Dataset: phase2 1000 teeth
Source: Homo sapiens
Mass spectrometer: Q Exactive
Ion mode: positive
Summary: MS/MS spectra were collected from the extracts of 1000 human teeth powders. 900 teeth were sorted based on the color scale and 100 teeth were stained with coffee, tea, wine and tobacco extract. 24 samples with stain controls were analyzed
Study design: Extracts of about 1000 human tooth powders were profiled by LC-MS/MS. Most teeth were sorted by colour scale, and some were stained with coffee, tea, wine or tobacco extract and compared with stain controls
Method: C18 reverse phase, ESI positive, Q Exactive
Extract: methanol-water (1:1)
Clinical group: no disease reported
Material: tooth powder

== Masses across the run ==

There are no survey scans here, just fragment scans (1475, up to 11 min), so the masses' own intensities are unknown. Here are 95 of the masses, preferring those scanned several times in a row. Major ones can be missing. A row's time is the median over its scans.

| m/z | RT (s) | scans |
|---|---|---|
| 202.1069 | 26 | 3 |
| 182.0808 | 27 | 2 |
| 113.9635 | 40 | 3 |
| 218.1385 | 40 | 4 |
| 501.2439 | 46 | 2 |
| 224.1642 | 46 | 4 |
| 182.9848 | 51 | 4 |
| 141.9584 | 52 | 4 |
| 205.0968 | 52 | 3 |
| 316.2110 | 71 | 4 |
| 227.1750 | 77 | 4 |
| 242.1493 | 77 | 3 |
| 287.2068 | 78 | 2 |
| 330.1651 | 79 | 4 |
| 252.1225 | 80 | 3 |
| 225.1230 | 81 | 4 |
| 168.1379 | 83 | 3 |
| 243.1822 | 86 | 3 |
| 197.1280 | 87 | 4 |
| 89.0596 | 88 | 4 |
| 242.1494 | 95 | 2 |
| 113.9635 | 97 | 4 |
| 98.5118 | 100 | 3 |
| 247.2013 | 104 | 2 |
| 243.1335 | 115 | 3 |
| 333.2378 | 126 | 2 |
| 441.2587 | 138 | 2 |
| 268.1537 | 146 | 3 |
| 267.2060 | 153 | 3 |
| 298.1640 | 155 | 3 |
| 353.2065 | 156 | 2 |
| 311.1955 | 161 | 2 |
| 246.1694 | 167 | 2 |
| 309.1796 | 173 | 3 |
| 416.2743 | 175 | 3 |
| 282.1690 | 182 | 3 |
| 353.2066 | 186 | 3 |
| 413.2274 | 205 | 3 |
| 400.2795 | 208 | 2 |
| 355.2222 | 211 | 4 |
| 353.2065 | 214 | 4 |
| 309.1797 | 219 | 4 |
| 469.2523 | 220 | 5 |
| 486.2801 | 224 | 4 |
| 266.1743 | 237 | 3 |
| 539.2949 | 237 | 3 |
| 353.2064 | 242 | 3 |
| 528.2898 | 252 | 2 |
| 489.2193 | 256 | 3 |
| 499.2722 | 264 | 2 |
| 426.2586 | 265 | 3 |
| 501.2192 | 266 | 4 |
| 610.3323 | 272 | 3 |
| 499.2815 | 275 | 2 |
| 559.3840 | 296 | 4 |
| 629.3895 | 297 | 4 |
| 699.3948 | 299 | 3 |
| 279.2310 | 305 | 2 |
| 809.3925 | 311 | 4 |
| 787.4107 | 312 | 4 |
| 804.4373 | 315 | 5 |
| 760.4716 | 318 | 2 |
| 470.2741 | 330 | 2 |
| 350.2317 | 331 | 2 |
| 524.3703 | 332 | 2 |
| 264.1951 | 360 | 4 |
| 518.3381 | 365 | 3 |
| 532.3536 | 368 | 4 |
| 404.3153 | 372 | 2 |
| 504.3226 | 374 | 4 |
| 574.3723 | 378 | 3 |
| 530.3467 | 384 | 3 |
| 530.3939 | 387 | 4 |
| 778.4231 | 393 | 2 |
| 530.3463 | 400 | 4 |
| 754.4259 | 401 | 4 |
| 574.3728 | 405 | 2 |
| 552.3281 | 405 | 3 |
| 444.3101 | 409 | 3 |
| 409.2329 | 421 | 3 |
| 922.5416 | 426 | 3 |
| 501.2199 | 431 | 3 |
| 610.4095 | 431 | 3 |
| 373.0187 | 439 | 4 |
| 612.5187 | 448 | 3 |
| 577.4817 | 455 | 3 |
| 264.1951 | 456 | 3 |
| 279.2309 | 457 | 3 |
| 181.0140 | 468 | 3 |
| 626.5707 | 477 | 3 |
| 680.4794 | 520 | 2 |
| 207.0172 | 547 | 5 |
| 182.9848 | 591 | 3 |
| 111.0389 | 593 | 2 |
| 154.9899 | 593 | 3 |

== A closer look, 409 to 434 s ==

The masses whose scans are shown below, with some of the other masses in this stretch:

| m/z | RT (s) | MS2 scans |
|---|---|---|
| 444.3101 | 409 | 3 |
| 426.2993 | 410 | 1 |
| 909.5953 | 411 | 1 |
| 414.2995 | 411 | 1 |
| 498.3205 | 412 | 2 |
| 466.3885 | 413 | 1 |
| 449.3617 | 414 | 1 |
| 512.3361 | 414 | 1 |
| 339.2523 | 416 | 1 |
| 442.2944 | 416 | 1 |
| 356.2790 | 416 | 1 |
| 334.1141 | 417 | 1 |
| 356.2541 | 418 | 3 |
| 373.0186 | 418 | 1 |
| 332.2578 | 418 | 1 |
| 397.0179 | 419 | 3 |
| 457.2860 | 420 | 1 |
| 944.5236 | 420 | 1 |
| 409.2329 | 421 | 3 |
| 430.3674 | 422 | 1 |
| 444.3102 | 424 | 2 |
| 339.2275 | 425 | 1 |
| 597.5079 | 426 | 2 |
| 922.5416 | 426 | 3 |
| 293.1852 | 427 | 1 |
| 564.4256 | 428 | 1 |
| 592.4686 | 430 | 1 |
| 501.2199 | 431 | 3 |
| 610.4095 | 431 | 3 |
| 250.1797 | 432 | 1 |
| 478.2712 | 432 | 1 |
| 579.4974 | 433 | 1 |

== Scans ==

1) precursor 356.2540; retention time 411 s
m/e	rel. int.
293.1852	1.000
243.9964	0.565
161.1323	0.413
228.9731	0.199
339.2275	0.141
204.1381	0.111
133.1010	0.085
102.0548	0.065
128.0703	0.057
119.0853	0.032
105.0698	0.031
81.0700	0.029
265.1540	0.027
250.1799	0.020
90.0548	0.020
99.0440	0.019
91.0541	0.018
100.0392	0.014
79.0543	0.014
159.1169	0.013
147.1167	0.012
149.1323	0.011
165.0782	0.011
Best ion formula, uncertain: C18H34N3O4+. (p = 0.85).
Peak assignments:
102.0548 C4H8NO2+
128.0703 C6H10NO2+
133.1010 C10H13+
161.1323 C12H17+
293.1852 C16H25N2O3+
339.2275 C18H31N2O4+ (loss of NH3)

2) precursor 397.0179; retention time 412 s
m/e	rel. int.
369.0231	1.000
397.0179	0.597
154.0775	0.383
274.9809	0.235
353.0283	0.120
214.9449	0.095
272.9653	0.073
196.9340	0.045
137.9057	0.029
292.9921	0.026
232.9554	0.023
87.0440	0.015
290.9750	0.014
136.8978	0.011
Mass differences fit CO to 369.0231, CO2 to 353.0283. Candidate ion formulas, none certain: C16H15BrFN2O4+, score 0.09. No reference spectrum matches.

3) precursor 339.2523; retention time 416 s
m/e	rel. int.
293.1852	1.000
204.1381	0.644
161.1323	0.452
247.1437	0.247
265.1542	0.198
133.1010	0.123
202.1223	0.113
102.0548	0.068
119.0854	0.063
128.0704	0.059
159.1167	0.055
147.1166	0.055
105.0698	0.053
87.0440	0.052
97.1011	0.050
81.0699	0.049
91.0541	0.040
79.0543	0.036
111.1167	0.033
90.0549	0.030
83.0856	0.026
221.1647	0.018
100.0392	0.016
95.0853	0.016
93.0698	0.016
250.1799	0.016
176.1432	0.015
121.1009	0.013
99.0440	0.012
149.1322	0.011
Ion formula C20H35O4+; adduct and structure open. This scan alone may not settle the call. Much of the strong signal is not assigned to this ion.

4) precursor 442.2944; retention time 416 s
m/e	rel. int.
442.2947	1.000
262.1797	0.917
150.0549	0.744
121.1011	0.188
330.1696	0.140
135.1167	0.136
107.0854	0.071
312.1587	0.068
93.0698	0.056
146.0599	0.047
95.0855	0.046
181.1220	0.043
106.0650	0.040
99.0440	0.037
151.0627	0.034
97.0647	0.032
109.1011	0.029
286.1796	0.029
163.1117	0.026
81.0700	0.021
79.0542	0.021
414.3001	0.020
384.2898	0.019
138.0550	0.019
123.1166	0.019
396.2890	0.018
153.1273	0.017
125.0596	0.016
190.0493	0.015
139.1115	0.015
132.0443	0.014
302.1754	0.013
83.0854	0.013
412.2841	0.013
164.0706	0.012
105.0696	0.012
C27H40NO4+; most likely C27H39NO4 as [M+H]+. No structure assigned. (p = 0.84).
Peak assignments:
93.0698 C7H9+
95.0855 C7H11+
99.0440 C5H7O2+
106.0650 C7H8N+
107.0854 C8H11+
121.1011 C9H13+
135.1167 C10H15+
146.0599 C9H8NO+
150.0549 C8H8NO2+
181.1220 C11H17O2+
262.1797 C16H24NO2+
312.1587 C19H22NO3+
330.1696 C19H24NO4+
442.2947 C27H40NO4+ precursor

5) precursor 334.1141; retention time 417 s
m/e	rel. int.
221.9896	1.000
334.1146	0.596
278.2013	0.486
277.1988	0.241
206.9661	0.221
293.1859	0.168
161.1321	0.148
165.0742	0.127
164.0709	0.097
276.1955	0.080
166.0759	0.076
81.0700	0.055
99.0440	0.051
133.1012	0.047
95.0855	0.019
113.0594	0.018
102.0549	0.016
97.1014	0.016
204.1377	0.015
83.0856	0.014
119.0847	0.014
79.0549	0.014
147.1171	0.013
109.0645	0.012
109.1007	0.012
By mass alone: 99.0440 C5H7O2+, 81.0700 C6H9+. Formula: undetermined. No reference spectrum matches.

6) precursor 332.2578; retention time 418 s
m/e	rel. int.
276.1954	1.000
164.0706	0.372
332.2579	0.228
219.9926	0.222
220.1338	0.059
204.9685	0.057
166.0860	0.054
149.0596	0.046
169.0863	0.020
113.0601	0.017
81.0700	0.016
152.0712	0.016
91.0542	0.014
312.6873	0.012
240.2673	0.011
Ion formula C21H34NO2+; adduct and structure open. (p = 0.92).
Peak assignments:
149.0596 C9H9O2+
164.0706 C9H10NO2+
166.0860 C9H12NO2+
220.1338 C13H18NO2+
276.1954 C17H26NO2+ (loss of C4H8)
332.2579 C21H34NO2+ precursor
Structure candidates for C21H33NO2 [M+H]+, most likely first:
Elisabethamine, CNc1c(C)c(O)c2c(c1O)C(C)CCC2C(C)CCC=C(C)C 0.10
none of these 0.90

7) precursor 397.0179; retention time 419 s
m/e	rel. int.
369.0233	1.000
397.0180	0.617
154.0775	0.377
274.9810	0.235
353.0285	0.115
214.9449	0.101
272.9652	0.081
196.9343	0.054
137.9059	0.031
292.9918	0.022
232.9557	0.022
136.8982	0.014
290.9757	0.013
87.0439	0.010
Mass differences fit CO to 369.0233, CO2 to 353.0285. Candidate ion formulas, none certain: C16H15BrFN2O4+, score 0.09. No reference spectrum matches.

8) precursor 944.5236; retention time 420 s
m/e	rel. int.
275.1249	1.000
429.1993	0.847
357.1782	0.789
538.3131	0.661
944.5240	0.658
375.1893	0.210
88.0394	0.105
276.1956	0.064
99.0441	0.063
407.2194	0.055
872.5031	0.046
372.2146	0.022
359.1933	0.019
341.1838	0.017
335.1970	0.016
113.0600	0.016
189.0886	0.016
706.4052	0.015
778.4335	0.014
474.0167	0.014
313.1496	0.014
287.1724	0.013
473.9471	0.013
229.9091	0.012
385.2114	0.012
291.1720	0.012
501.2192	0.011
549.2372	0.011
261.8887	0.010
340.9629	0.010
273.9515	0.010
By mass alone: 99.0441 C5H7O2+, 88.0394 C3H6NO2+. Formula: undetermined. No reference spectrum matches.

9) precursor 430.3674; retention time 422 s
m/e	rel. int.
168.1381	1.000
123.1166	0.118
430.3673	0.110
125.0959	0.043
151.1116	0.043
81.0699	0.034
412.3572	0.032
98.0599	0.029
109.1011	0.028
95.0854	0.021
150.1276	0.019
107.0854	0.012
Ion formula C28H48NO2+; adduct and structure open. (p = 1.00).
Peak assignments:
123.1166 C9H15+
125.0959 C8H13O+
151.1116 C10H15O+
168.1381 C10H18NO+
430.3673 C28H48NO2+ precursor

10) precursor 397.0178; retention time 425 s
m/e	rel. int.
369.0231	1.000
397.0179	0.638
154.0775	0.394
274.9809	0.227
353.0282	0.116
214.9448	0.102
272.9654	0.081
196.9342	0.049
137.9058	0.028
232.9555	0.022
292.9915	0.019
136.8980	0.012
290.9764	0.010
Mass differences fit CO to 369.0231, CO2 to 353.0282. Candidate ion formulas, none certain: C16H15BrFN2O4+, score 0.09. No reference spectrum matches.

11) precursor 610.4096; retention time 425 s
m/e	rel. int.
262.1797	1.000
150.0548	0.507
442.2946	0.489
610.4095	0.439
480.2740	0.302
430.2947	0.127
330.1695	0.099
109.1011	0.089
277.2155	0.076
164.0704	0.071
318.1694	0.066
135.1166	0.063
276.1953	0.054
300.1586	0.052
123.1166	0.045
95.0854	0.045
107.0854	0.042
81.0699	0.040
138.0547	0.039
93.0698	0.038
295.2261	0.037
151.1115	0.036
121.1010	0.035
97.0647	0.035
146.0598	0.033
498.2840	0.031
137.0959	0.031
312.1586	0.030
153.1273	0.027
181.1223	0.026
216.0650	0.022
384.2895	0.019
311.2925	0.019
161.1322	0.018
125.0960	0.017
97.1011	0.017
Candidate ion formulas, none certain: C37H56NO6+, score 0.57. If C37H56NO6+: fragment formulas: 480.2740 C29H38NO5+, 442.2946 C27H40NO4+, 430.2947 C26H40NO4+, 330.1695 C19H24NO4+, 318.1694 C18H24NO4+, 300.1586 C18H22NO3+, 277.2155 C18H29O2+, 276.1953 C17H26NO2+, 262.1797 C16H24NO2+, 164.0704 C9H10NO2+, 150.0548 C8H8NO2+, 135.1166 C10H15+, 123.1166 C9H15+, 109.1011 C8H13+, 107.0854 C8H11+, 95.0854 C7H11+, 81.0699 C6H9+. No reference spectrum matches.

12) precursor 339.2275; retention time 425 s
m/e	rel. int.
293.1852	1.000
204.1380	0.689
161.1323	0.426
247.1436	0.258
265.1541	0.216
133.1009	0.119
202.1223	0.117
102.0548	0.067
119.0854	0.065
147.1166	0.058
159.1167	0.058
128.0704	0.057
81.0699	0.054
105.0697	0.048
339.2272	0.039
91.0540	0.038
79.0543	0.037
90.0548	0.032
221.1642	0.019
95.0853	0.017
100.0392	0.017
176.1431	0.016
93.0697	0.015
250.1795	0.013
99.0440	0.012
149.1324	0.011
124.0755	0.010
C18H31N2O4+; most likely C18H30N2O4 as [M+H]+. No structure assigned. (p = 0.72).
Peak assignments:
81.0699 C6H9+
102.0548 C4H8NO2+
105.0697 C8H9+
119.0854 C9H11+
128.0704 C6H10NO2+
133.1009 C10H13+
147.1166 C11H15+
159.1167 C12H15+
161.1323 C12H17+
204.1380 C13H18NO+
265.1541 C14H21N2O3+ (loss of C4H10O)
293.1852 C16H25N2O3+ (loss of C2H6O)
339.2272 C18H31N2O4+ precursor

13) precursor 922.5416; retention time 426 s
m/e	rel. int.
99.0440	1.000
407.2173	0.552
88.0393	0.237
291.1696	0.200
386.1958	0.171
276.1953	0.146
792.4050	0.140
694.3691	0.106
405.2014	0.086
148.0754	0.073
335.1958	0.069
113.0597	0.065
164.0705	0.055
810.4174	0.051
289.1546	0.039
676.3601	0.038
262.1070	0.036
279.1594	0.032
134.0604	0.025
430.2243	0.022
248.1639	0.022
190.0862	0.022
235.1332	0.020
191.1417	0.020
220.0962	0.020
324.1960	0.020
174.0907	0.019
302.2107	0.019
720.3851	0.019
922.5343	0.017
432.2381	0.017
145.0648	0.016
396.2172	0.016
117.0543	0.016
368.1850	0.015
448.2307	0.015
By mass alone: 113.0597 C6H9O2+, 99.0440 C5H7O2+, 88.0393 C3H6NO2+. Formula: undetermined. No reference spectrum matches.

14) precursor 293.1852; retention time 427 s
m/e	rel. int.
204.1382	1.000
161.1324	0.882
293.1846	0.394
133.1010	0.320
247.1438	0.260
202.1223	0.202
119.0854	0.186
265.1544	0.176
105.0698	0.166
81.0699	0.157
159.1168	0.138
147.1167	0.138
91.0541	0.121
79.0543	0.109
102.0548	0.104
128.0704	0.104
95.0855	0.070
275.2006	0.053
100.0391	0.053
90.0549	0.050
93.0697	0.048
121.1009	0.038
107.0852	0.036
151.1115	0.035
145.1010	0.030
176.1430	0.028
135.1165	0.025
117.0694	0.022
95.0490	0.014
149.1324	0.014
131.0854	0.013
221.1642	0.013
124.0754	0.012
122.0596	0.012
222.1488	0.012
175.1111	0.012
Best ion formula, uncertain: C16H25N2O3+. (p = 0.56).
Peak assignments:
79.0543 C6H7+
81.0699 C6H9+
90.0549 C3H8NO2+
91.0541 C7H7+
93.0697 C7H9+
95.0855 C7H11+
100.0391 C4H6NO2+
102.0548 C4H8NO2+
105.0698 C8H9+
119.0854 C9H11+
128.0704 C6H10NO2+
133.1010 C10H13+
147.1167 C11H15+
159.1168 C12H15+
161.1324 C12H17+
202.1223 C13H16NO+ (loss of C3H9NO2)
204.1382 C13H18NO+ (loss of C3H7NO2)
247.1438 C14H19N2O2+ (loss of C2H6O)
265.1544 C14H21N2O3+ (loss of C2H4)
293.1846 C16H25N2O3+ precursor

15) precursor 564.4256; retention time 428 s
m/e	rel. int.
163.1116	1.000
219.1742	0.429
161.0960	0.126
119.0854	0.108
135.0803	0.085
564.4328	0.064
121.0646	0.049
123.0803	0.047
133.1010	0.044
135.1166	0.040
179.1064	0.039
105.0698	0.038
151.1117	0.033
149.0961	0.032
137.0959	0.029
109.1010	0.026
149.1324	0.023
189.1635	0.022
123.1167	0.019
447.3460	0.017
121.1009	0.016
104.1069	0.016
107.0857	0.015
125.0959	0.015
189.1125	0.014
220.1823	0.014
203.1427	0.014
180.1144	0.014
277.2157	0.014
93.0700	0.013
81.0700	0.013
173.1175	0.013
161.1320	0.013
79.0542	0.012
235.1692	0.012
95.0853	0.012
Candidate ion formulas, none certain: C33H58NO6+, score 0.66. If C33H58NO6+: fragments: 219.1742 C15H23O+, 163.1116 C11H15O+, 161.0960 C11H13O+, 135.0803 C9H11O+, 133.1010 C10H13+, 123.0803 C8H11O+, 121.0646 C8H9O+, 119.0854 C9H11+. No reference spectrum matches.

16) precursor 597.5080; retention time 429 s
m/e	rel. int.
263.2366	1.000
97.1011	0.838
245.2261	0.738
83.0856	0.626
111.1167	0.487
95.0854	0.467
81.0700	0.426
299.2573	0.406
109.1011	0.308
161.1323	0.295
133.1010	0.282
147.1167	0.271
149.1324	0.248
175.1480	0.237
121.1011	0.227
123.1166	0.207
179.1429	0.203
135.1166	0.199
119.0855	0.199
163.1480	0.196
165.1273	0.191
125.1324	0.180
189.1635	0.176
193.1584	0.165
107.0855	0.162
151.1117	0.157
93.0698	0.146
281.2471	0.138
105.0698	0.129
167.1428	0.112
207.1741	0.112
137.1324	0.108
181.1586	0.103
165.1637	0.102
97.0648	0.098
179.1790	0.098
Ion formula C36H69O6+; adduct and structure open. (p = 0.92). Likely class: Fatty Acyls.
Peak assignments:
81.0700 C6H9+
83.0856 C6H11+
93.0698 C7H9+
95.0854 C7H11+
97.0648 C6H9O+
97.1011 C7H13+
105.0698 C8H9+
107.0855 C8H11+
109.1011 C8H13+
111.1167 C8H15+
119.0855 C9H11+
121.1011 C9H13+
123.1166 C9H15+
125.1324 C9H17+
133.1010 C10H13+
135.1166 C10H15+
137.1324 C10H17+
147.1167 C11H15+
149.1324 C11H17+
151.1117 C10H15O+
161.1323 C12H17+
163.1480 C12H19+
165.1273 C11H17O+
165.1637 C12H21+
167.1428 C11H19O+
175.1480 C13H19+
179.1429 C12H19O+
179.1790 C13H23+
181.1586 C12H21O+
189.1635 C14H21+
193.1584 C13H21O+
207.1741 C14H23O+
245.2261 C18H29+
263.2366 C18H31O+
281.2471 C18H33O2+
299.2573 C18H35O3+

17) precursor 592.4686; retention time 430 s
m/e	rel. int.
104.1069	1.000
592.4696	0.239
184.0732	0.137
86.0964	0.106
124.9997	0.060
[M+H]+ of LPC O-24:1, C32H66NO6P. (p = 0.95).
Peak assignments:
86.0964 C5H12N+
104.1069 C5H14NO+
124.9997 C2H6O4P+
184.0732 C5H15NO4P+
592.4696 C32H67NO6P+ precursor

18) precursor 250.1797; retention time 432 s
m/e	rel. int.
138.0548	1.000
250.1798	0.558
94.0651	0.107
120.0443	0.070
C15H24NO2+; most likely C15H23NO2 as [M+H]+. No structure assigned. (p = 0.98). Likely class: Benzene and substituted derivatives.
Peak assignments:
94.0651 C6H8N+
120.0443 C7H6NO+
138.0548 C7H8NO2+
250.1798 C15H24NO2+ precursor

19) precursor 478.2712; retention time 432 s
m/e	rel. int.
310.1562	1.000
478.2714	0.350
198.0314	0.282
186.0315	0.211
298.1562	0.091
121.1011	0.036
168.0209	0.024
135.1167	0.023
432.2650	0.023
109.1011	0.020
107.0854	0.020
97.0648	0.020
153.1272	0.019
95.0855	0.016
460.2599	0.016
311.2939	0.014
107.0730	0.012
Candidate ion formulas, none certain: C26H41NO5P+, score 0.32; C28H36N3O4+, score 0.10. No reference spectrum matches.

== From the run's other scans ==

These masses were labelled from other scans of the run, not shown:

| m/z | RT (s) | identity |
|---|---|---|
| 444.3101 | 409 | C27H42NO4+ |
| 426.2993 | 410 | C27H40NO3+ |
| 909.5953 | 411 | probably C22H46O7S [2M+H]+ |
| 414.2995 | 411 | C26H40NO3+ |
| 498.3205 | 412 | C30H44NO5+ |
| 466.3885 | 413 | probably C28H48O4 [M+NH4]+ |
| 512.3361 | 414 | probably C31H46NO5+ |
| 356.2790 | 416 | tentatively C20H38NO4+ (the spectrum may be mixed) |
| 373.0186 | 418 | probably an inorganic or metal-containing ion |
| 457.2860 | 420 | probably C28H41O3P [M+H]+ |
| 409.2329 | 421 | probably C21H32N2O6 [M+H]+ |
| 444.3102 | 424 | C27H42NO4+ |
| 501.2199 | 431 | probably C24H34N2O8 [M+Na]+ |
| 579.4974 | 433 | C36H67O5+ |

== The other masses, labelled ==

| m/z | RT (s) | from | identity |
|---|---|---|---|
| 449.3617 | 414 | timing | probably [M+H]+ of the molecule that gives 466.3885 (C28H48O4) |
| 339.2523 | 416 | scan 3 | probably C20H35O4+ (the spectrum may be mixed) |
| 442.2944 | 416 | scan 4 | probably C27H39NO4 [M+H]+ |
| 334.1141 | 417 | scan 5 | not assigned |
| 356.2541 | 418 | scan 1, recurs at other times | tentatively C18H34N3O4+ (perhaps background, or a peak's tail) |
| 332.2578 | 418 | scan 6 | C21H34NO2+ |
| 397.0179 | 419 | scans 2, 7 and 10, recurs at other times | not assigned (perhaps background, or a peak's tail) |
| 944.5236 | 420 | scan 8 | not assigned |
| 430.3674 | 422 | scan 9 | C28H48NO2+ |
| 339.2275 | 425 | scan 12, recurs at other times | probably C18H30N2O4 [M+H]+ (perhaps background, or a peak's tail) |
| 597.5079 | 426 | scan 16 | C36H69O6+ |
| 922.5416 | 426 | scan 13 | not assigned |
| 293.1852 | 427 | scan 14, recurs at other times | tentatively C16H25N2O3+ (perhaps background, or a peak's tail) |
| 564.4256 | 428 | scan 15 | not assigned |
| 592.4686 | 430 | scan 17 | LPC O-24:1, C32H66NO6P [M+H]+ |
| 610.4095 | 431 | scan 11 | not assigned |
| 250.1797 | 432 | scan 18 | probably C15H23NO2 [M+H]+ |
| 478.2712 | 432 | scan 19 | not assigned |

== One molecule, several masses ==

- At 413 s, 2 masses probably come from one molecule, C28H48O4: 466.3885 [M+NH4]+ and 449.3617 [M+H]+.